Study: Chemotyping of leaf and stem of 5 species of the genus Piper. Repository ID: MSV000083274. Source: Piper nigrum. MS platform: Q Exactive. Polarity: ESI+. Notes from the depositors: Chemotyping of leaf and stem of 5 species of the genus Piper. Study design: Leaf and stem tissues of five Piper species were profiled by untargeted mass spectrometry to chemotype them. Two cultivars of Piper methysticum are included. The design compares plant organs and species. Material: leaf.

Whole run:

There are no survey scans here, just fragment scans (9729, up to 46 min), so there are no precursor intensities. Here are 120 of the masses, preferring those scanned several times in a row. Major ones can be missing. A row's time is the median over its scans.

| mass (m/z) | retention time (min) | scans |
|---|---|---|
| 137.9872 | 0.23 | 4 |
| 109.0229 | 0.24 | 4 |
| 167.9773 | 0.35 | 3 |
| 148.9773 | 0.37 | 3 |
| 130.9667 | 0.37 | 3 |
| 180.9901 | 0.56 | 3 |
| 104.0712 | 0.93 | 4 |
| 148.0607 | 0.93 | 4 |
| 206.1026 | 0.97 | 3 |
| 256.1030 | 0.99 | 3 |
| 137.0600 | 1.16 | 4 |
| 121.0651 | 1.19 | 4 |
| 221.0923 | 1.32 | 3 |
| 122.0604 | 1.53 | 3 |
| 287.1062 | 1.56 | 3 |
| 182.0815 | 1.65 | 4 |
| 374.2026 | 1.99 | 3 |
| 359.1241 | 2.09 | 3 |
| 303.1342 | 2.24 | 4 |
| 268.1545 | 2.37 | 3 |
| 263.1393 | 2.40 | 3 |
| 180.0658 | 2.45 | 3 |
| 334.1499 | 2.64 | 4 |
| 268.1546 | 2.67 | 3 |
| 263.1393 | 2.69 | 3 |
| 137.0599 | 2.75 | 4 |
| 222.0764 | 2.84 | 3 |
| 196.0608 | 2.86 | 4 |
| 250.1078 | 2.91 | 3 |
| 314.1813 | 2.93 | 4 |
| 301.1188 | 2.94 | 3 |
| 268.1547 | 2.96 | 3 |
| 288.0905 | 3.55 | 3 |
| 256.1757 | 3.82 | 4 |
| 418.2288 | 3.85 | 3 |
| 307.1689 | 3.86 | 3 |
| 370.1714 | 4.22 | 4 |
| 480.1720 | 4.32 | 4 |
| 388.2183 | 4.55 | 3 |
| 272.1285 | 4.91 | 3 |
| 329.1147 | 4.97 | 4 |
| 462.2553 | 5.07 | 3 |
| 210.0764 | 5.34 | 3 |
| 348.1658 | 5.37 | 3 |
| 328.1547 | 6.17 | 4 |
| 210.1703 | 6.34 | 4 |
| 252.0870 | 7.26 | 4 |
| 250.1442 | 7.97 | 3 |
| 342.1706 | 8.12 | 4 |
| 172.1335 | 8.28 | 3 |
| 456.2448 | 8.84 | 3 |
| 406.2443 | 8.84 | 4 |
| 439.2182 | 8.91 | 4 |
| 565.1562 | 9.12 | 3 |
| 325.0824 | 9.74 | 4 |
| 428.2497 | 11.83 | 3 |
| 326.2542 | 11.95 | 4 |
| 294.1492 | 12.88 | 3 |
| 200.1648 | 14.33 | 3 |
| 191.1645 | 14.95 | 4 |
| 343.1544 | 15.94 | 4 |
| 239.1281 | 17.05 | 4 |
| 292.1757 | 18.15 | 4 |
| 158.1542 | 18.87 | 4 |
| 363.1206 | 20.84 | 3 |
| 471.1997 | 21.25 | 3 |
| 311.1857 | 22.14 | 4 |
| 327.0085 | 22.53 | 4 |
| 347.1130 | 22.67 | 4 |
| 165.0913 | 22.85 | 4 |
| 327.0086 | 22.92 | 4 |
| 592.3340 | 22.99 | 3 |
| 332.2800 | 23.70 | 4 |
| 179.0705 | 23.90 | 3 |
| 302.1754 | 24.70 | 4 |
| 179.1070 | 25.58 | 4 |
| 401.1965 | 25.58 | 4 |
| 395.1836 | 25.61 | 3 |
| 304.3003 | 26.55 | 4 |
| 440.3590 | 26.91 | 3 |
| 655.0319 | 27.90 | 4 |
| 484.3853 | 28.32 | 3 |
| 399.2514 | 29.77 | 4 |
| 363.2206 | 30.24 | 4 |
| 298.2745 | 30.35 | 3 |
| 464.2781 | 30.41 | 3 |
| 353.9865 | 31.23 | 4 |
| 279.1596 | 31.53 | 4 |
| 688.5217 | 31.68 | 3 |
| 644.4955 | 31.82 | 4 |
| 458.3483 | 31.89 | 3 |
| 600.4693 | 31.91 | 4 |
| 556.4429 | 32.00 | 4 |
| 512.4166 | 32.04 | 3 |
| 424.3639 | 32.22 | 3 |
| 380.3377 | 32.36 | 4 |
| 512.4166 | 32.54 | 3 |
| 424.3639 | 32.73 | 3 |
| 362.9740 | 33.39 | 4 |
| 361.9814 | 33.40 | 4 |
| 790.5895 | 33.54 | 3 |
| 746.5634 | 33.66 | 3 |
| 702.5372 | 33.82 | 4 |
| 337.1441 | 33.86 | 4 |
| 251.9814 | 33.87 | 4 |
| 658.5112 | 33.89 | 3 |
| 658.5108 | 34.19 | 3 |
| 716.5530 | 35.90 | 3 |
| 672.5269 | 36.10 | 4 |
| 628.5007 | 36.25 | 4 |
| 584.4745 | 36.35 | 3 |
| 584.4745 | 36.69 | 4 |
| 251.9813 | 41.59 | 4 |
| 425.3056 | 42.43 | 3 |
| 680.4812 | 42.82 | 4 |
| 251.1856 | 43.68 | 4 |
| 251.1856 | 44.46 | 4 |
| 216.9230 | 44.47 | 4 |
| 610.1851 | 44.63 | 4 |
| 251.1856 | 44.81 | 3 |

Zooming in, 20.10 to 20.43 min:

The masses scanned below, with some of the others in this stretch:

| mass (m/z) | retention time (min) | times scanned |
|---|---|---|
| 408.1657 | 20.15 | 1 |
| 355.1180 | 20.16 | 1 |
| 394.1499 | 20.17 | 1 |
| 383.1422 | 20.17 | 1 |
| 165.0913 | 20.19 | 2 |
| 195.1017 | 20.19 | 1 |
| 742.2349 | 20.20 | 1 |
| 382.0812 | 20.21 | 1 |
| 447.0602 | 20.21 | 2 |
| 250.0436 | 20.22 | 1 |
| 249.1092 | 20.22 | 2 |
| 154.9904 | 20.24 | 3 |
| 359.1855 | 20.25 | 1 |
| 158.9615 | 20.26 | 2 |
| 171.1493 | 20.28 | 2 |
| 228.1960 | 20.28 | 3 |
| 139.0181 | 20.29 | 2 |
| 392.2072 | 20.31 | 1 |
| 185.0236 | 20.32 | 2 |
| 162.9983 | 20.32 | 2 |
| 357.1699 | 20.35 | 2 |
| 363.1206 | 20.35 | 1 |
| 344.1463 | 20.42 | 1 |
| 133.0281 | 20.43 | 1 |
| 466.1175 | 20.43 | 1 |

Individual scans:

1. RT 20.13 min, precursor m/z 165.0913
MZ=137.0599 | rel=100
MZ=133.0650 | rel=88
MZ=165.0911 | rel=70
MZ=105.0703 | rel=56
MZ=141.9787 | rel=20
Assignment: The ion is C10H13O2+. (p = 1.00).
Assigned peaks: 105.0703: C8H9+ loss of C2H4O2; 133.0650: C9H9O+ loss of CH4O; 137.0599: C8H9O2+ loss of C2H4; 165.0911: C10H13O2+ (precursor)

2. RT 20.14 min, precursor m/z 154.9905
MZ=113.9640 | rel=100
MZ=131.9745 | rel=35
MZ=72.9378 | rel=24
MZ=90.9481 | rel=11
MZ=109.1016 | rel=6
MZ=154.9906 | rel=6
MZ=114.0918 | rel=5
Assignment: Likely inorganic or metal-containing ion. (p = 0.80)

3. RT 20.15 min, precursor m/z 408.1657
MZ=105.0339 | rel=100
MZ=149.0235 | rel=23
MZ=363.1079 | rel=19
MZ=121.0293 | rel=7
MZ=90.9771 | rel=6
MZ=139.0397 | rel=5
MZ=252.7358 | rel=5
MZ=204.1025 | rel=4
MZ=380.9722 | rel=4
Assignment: Tentative composition C20H26NO8+. (p = 0.86).
Structure candidates for C20H22O8 [M+NH4]+, most likely first: 1,6-Dibenzoyl-mannitol, O=C(OCC(O)C(O)C(O)C(O)COC(=O)c1ccccc1)c1ccccc1 13%; none of these 87%
Assigned peaks: 105.0339: C7H5O+; 121.0293: C7H5O2+; 139.0397: C7H7O3+; 149.0235: C8H5O3+; 204.1025: C12H14NO2+; 363.1079: C18H19O8+ loss of C2H7N

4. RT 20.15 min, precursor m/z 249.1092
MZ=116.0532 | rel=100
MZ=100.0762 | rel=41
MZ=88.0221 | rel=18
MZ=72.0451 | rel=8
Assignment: Likely formula C10H20N2OS2 ([M+H]+, ion C10H21N2OS2+). (p = 0.97).
Structure candidates for C10H20N2OS2 [M+H]+, most likely first: CCN(CC)C(=O)SC(=S)N(CC)CC (in silico) 21%; none of these 79%
Assigned peaks: 72.0451: C3H6NO+; 88.0221: C3H6NS+; 100.0762: C5H10NO+; 116.0532: C5H10NS+

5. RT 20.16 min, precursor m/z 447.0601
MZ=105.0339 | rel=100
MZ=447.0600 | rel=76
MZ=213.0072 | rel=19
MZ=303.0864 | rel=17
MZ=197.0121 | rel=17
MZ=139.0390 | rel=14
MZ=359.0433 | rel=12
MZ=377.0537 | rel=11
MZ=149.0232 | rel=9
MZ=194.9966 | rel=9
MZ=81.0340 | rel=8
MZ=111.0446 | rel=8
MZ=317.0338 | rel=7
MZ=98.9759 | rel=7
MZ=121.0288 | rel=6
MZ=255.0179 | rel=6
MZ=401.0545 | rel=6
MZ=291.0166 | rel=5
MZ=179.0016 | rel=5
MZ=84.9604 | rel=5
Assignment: Tentative formulas, best first: C17H19O12S+ 0.21. By mass alone: 149.0232 C8H5O3+, 139.0390 C7H7O3+, 111.0446 C6H7O2+, 81.0340 C5H5O+.

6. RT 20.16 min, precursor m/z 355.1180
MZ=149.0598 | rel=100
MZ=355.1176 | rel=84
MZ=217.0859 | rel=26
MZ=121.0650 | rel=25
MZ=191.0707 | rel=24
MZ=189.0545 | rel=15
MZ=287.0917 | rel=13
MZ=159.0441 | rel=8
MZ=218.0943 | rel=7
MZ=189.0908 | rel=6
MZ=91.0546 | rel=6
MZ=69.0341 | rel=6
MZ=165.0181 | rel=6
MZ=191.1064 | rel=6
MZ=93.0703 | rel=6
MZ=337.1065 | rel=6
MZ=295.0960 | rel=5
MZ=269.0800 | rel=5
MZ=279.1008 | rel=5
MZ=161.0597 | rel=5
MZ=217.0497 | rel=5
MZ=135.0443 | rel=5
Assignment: Likely formula C20H18O6 ([M+H]+, ion C20H19O6+). (p = 0.84).
Structure candidates for C20H18O6 [M+H]+, most likely first: Carpanone, CC1C=C2C(=O)C=C3OCOC34Oc3cc5c(cc3C(C1C)C24)OCO5 39%; none of these 61%
Assigned peaks: 69.0341: C4H5O+; 91.0546: C7H7+; 93.0703: C7H9+; 121.0650: C8H9O+; 135.0443: C8H7O2+; 149.0598: C9H9O2+; 159.0441: C10H7O2+; 161.0597: C10H9O2+; 165.0181: C8H5O4+; 189.0545: C11H9O3+; 189.0908: C12H13O2+; 191.0707: C11H11O3+; 191.1064: C12H15O2+; 217.0497: C12H9O4+; 217.0859: C13H13O3+; 287.0917: C16H15O5+ loss of C4H4O; 355.1176: C20H19O6+ (precursor)

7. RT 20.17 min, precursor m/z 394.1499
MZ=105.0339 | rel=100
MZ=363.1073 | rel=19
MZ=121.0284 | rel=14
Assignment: Tentative formulas, best first: C19H24NO8+ 0.74. If C19H24NO8+: assigned ions: 363.1073 C18H19O8+, 121.0284 C7H5O2+, 105.0339 C7H5O+. Mass differences fit CH5N to 363.1073.

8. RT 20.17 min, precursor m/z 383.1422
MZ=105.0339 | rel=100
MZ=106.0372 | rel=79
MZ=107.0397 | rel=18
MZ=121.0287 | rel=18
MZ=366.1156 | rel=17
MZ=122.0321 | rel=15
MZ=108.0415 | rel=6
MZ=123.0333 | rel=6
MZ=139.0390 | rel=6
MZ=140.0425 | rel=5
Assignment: Mass differences fit NH3 to 366.1156. By mass alone: 139.0390 C7H7O3+.

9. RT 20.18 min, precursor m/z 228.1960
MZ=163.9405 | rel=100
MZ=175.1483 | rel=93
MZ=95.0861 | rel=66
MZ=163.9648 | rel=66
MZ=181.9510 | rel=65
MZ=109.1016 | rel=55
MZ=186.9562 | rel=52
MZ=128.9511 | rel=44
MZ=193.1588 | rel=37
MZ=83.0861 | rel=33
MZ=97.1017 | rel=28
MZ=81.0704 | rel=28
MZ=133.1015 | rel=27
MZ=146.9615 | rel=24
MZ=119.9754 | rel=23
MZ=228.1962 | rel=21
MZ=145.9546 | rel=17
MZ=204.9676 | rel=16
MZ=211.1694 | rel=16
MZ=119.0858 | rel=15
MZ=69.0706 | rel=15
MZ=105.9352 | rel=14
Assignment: The ion is C13H26NO2+. A better scan would help confirm this. (p = 0.98).
Assigned peaks: 69.0706: C5H9+; 81.0704: C6H9+; 83.0861: C6H11+; 95.0861: C7H11+; 97.1017: C7H13+; 109.1016: C8H13+; 119.0858: C9H11+; 133.1015: C10H13+; 175.1483: C13H19+ loss of 2 H2O + NH3; 193.1588: C13H21O+ loss of H2O + NH3; 211.1694: C13H23O2+ loss of NH3; 228.1962: C13H26NO2+ (precursor)

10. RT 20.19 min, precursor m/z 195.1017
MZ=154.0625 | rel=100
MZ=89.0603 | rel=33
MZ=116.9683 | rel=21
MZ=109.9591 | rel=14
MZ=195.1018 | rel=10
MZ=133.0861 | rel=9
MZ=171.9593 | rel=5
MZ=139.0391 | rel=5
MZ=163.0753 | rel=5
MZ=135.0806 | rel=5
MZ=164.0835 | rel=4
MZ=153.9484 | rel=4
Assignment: Tentatively Methoxyeugenol, C=CCc1cc(OC)c(O)c(OC)c1 or a related isomer (C11H14O3, [M+H]+). (p = 0.62). Class: Phenols.
Structure candidates for C11H14O3 [M+H]+, most likely first: Methoxyeugenol, C=CCc1cc(OC)c(O)c(OC)c1 19%; 2,5-Dimethoxy-4-(2-propenyl)phenol, C=CCc1cc(OC)c(O)cc1OC 11%; C=CCc1cc(O)c(OC)c(OC)c1 5%; none of these 65%
Assigned peaks: 135.0806: C9H11O+ loss of C2H4O2; 139.0391: C7H7O3+ loss of C4H8; 154.0625: C8H10O3+•; 163.0753: C10H11O2+ loss of CH4O; 195.1018: C11H15O3+ (precursor)

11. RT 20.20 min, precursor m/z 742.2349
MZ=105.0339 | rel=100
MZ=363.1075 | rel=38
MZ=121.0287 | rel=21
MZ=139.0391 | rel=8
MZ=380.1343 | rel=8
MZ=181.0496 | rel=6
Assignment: Tentative formulas, best first: C36H40NO16+ 0.75. If C36H40NO16+: assigned product ions: 380.1343 C18H22NO8+, 363.1075 C18H19O8+, 181.0496 C9H9O4+, 139.0391 C7H7O3+, 121.0287 C7H5O2+, 105.0339 C7H5O+.

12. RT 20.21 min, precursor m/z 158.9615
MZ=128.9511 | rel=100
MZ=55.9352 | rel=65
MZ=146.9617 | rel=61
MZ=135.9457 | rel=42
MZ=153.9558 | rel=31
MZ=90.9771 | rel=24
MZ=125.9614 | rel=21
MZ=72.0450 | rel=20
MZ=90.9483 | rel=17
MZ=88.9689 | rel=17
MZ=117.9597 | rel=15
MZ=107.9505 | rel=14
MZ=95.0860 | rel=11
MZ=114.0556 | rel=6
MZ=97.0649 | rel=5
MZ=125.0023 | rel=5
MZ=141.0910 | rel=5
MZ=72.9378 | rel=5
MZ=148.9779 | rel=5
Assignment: Likely salt cluster ion. (p = 0.80)

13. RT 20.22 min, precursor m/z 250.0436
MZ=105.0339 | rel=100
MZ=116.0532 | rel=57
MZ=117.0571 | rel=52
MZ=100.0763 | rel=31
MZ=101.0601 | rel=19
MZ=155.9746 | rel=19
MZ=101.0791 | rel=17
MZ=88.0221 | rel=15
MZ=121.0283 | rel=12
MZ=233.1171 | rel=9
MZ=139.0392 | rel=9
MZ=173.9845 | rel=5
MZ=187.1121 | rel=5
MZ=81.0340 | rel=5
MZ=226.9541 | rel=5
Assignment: Unassigned.

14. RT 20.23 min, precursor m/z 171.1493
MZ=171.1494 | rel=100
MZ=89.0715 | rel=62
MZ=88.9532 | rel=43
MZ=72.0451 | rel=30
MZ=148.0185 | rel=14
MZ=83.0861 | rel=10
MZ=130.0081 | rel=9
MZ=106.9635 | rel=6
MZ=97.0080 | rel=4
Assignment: [M+H]+ of C9H18N2O; best candidate, uncertain: 3-Cyclohexyl-1,1-dimethylurea, CN(C)C(=O)NC1CCCCC1. (p = 0.52).
Structure candidates for C9H18N2O [M+H]+, most likely first: 3-Cyclohexyl-1,1-dimethylurea, CN(C)C(=O)NC1CCCCC1 52%; none of these 48%
Assigned peaks: 72.0451: C3H6NO+ loss of C6H13N; 83.0861: C6H11+ loss of C3H8N2O; 89.0715: C3H9N2O+ loss of C6H10; 171.1494: C9H19N2O+ (precursor)

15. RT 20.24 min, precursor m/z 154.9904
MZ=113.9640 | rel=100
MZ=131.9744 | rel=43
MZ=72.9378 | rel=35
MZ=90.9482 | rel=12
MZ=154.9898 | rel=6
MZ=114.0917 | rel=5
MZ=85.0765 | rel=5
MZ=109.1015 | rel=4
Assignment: Likely inorganic or metal-containing ion. (p = 0.80)

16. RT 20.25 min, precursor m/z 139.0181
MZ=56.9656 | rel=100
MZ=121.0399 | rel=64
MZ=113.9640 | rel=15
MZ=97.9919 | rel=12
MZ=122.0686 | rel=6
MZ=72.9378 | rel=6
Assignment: Probably not a sample metabolite as such: calcium adduct ion, CaC4H7N2O+. (p = 0.92)

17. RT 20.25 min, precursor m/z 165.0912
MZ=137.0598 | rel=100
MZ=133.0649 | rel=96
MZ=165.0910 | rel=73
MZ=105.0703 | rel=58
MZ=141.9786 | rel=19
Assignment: The ion is C10H13O2+. (p = 1.00). Class: Phenols.
Assigned peaks: 105.0703: C8H9+ loss of C2H4O2; 133.0649: C9H9O+ loss of CH4O; 137.0598: C8H9O2+ loss of C2H4; 165.0910: C10H13O2+ (precursor)

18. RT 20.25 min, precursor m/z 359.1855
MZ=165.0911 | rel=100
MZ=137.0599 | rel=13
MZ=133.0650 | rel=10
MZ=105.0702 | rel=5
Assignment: Likely formula C21H26O5 ([M+H]+, ion C21H27O5+). (p = 0.82). Class: Phenols.
Structure candidates for C21H26O5 [M+H]+, most likely first: CC=Cc1cc(OC)c(OC(C)Cc2ccc(O)c(OC)c2)c(OC)c1 37%; none of these 63%
Assigned peaks: 105.0702: C8H9+; 133.0650: C9H9O+; 137.0599: C8H9O2+; 165.0911: C10H13O2+

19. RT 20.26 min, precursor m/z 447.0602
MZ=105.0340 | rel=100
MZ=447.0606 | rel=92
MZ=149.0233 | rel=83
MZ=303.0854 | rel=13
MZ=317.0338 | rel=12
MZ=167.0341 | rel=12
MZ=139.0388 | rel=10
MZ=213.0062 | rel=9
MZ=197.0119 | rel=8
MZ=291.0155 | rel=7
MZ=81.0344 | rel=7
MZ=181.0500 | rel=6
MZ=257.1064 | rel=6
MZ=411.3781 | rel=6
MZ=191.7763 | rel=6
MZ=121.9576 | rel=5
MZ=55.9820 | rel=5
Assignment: By mass alone: 149.0233 C8H5O3+, 139.0388 C7H7O3+.

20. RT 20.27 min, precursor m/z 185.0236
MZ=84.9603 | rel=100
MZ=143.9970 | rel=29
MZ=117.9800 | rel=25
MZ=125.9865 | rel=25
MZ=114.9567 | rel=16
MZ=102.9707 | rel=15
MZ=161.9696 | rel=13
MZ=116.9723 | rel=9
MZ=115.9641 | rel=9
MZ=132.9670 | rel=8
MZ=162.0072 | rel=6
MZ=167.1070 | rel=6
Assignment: Likely inorganic or metal-containing ion. (p = 0.80)

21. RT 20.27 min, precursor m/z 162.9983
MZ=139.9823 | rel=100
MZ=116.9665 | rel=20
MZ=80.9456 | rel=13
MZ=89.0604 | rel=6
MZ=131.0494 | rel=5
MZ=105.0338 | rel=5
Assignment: Likely inorganic or metal-containing ion. (p = 0.80)

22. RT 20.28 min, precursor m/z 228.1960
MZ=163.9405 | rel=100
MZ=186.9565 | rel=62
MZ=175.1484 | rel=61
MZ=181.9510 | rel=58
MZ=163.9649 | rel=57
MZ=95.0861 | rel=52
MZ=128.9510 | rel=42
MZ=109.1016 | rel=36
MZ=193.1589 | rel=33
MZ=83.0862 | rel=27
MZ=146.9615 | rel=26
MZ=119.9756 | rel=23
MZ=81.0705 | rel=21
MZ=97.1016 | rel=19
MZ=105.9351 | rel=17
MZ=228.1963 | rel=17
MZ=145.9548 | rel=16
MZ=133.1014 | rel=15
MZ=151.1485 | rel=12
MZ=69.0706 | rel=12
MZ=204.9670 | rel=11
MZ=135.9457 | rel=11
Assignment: Tentative composition C13H26NO2+. Much of the strong signal is not assigned to this ion.

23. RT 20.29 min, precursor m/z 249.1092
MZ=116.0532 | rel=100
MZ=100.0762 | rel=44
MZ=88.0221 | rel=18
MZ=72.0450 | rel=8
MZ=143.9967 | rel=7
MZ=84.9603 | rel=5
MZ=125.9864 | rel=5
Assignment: Likely formula C10H20N2OS2 ([M+H]+, ion C10H21N2OS2+). (p = 0.97).
Structure candidates for C10H20N2OS2 [M+H]+, most likely first: CCN(CC)C(=O)SC(=S)N(CC)CC (in silico) 21%; none of these 79%
Assigned peaks: 72.0450: C3H6NO+; 88.0221: C3H6NS+; 100.0762: C5H10NO+; 116.0532: C5H10NS+

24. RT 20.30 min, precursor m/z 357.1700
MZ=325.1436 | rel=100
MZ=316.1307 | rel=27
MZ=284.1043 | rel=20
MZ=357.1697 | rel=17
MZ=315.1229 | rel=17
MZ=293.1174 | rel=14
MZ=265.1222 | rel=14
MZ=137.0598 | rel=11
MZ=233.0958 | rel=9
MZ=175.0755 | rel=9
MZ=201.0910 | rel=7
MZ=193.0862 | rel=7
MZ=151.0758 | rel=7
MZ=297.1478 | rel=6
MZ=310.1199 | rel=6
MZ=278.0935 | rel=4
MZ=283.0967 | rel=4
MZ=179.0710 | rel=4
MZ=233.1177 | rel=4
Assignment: The ion is C21H25O5+. (p = 1.00).
Assigned peaks: 137.0598: C8H9O2+; 151.0758: C9H11O2+; 175.0755: C11H11O2+; 179.0710: C10H11O3+; 193.0862: C11H13O3+; 201.0910: C13H13O2+; 233.1177: C14H17O3+; 265.1222: C18H17O2+ loss of C3H8O3; 283.0967: C17H15O4+ loss of C4H10O; 284.1043: C17H16O4+•; 293.1174: C19H17O3+; 315.1229: C18H19O5+ loss of C3H6; 316.1307: C18H20O5+•; 325.1436: C20H21O4+ loss of CH4O; 357.1697: C21H25O5+ (precursor)

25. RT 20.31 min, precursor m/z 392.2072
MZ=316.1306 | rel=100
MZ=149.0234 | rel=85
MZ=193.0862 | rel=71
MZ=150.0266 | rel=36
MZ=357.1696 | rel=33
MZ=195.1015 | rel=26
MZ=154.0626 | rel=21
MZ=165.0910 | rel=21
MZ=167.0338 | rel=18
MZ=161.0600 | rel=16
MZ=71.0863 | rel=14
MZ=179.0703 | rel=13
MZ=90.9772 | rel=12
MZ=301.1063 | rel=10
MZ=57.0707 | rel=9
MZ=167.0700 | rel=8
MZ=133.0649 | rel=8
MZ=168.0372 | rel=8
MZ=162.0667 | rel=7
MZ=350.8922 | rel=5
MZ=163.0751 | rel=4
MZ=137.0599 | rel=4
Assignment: Tentative composition C21H30NO6+. (p = 0.86).
Assigned peaks: 57.0707: C4H9+; 71.0863: C5H11+; 133.0649: C9H9O+; 137.0599: C8H9O2+; 149.0234: C8H5O3+; 154.0626: C8H10O3+•; 161.0600: C10H9O2+; 163.0751: C10H11O2+; 165.0910: C10H13O2+; 167.0338: C8H7O4+; 167.0700: C9H11O3+; 179.0703: C10H11O3+; 193.0862: C11H13O3+; 195.1015: C11H15O3+; 316.1306: C18H20O5+•; 357.1696: C21H25O5+ loss of H2O + NH3

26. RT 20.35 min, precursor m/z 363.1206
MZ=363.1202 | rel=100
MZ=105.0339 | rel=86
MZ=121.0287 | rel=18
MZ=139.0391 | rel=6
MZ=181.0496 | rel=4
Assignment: The ion is C20H20NaO5+. Another ion of the same compound would help confirm this. (p = 0.98).
Assigned peaks: 105.0339: C7H5O+; 121.0287: C7H5O2+; 139.0391: C7H7O3+; 181.0496: C9H9O4+; 363.1202: C20H20NaO5+ (precursor)

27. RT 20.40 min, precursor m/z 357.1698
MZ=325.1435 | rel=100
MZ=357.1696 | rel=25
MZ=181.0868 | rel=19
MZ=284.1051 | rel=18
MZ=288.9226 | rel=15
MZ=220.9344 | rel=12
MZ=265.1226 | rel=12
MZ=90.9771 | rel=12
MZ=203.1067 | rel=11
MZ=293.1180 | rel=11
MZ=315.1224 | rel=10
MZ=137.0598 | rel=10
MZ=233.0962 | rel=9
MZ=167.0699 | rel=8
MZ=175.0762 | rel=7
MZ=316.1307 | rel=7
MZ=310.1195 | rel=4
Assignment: The ion is C21H25O5+. (p = 1.00).
Assigned peaks: 137.0598: C8H9O2+; 167.0699: C9H11O3+; 175.0762: C11H11O2+; 181.0868: C10H13O3+; 203.1067: C13H15O2+; 265.1226: C18H17O2+ loss of C3H8O3; 284.1051: C17H16O4+•; 293.1180: C19H17O3+; 315.1224: C18H19O5+ loss of C3H6; 325.1435: C20H21O4+ loss of CH4O; 357.1696: C21H25O5+ (precursor)

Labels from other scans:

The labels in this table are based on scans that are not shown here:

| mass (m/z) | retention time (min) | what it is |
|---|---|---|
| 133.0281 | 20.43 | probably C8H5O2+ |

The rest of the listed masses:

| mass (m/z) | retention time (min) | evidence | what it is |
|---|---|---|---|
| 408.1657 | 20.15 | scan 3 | tentatively C20H26NO8+ |
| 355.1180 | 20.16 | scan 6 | probably C20H18O6 [M+H]+ |
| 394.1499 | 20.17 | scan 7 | unknown |
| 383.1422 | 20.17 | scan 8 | unknown |
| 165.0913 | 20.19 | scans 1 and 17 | C10H13O2+ |
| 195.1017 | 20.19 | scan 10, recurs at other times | tentatively Methoxyeugenol or an isomer, C11H14O3 [M+H]+ (perhaps background, or a peak's tail) |
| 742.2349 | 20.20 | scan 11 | unknown |
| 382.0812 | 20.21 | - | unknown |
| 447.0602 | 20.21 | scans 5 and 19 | unknown |
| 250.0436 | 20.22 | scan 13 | unknown |
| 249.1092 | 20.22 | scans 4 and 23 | probably C10H20N2OS2 [M+H]+ |
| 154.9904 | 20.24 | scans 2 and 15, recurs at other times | probably an inorganic or metal-containing ion (perhaps background, or a peak's tail) |
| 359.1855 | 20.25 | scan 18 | probably C21H26O5 [M+H]+ |
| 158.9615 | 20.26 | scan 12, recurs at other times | probably a salt cluster ion (perhaps background, or a peak's tail) |
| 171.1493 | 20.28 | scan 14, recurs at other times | tentatively 3-Cyclohexyl-1,1-dimethylurea, C9H18N2O [M+H]+ (perhaps background, or a peak's tail) |
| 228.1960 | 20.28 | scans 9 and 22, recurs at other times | probably C13H26NO2+ (perhaps background, or a peak's tail) |
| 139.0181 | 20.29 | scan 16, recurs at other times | probably a calcium adduct ion (perhaps background, or a peak's tail) |
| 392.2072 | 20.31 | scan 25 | tentatively C21H30NO6+ |
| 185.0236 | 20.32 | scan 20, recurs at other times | probably an inorganic or metal-containing ion (perhaps background, or a peak's tail) |
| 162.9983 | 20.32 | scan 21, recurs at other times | probably an inorganic or metal-containing ion (perhaps background, or a peak's tail) |
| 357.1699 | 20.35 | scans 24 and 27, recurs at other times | C21H25O5+ (perhaps background, or a peak's tail) |
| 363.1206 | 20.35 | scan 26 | probably C20H20NaO5+ |
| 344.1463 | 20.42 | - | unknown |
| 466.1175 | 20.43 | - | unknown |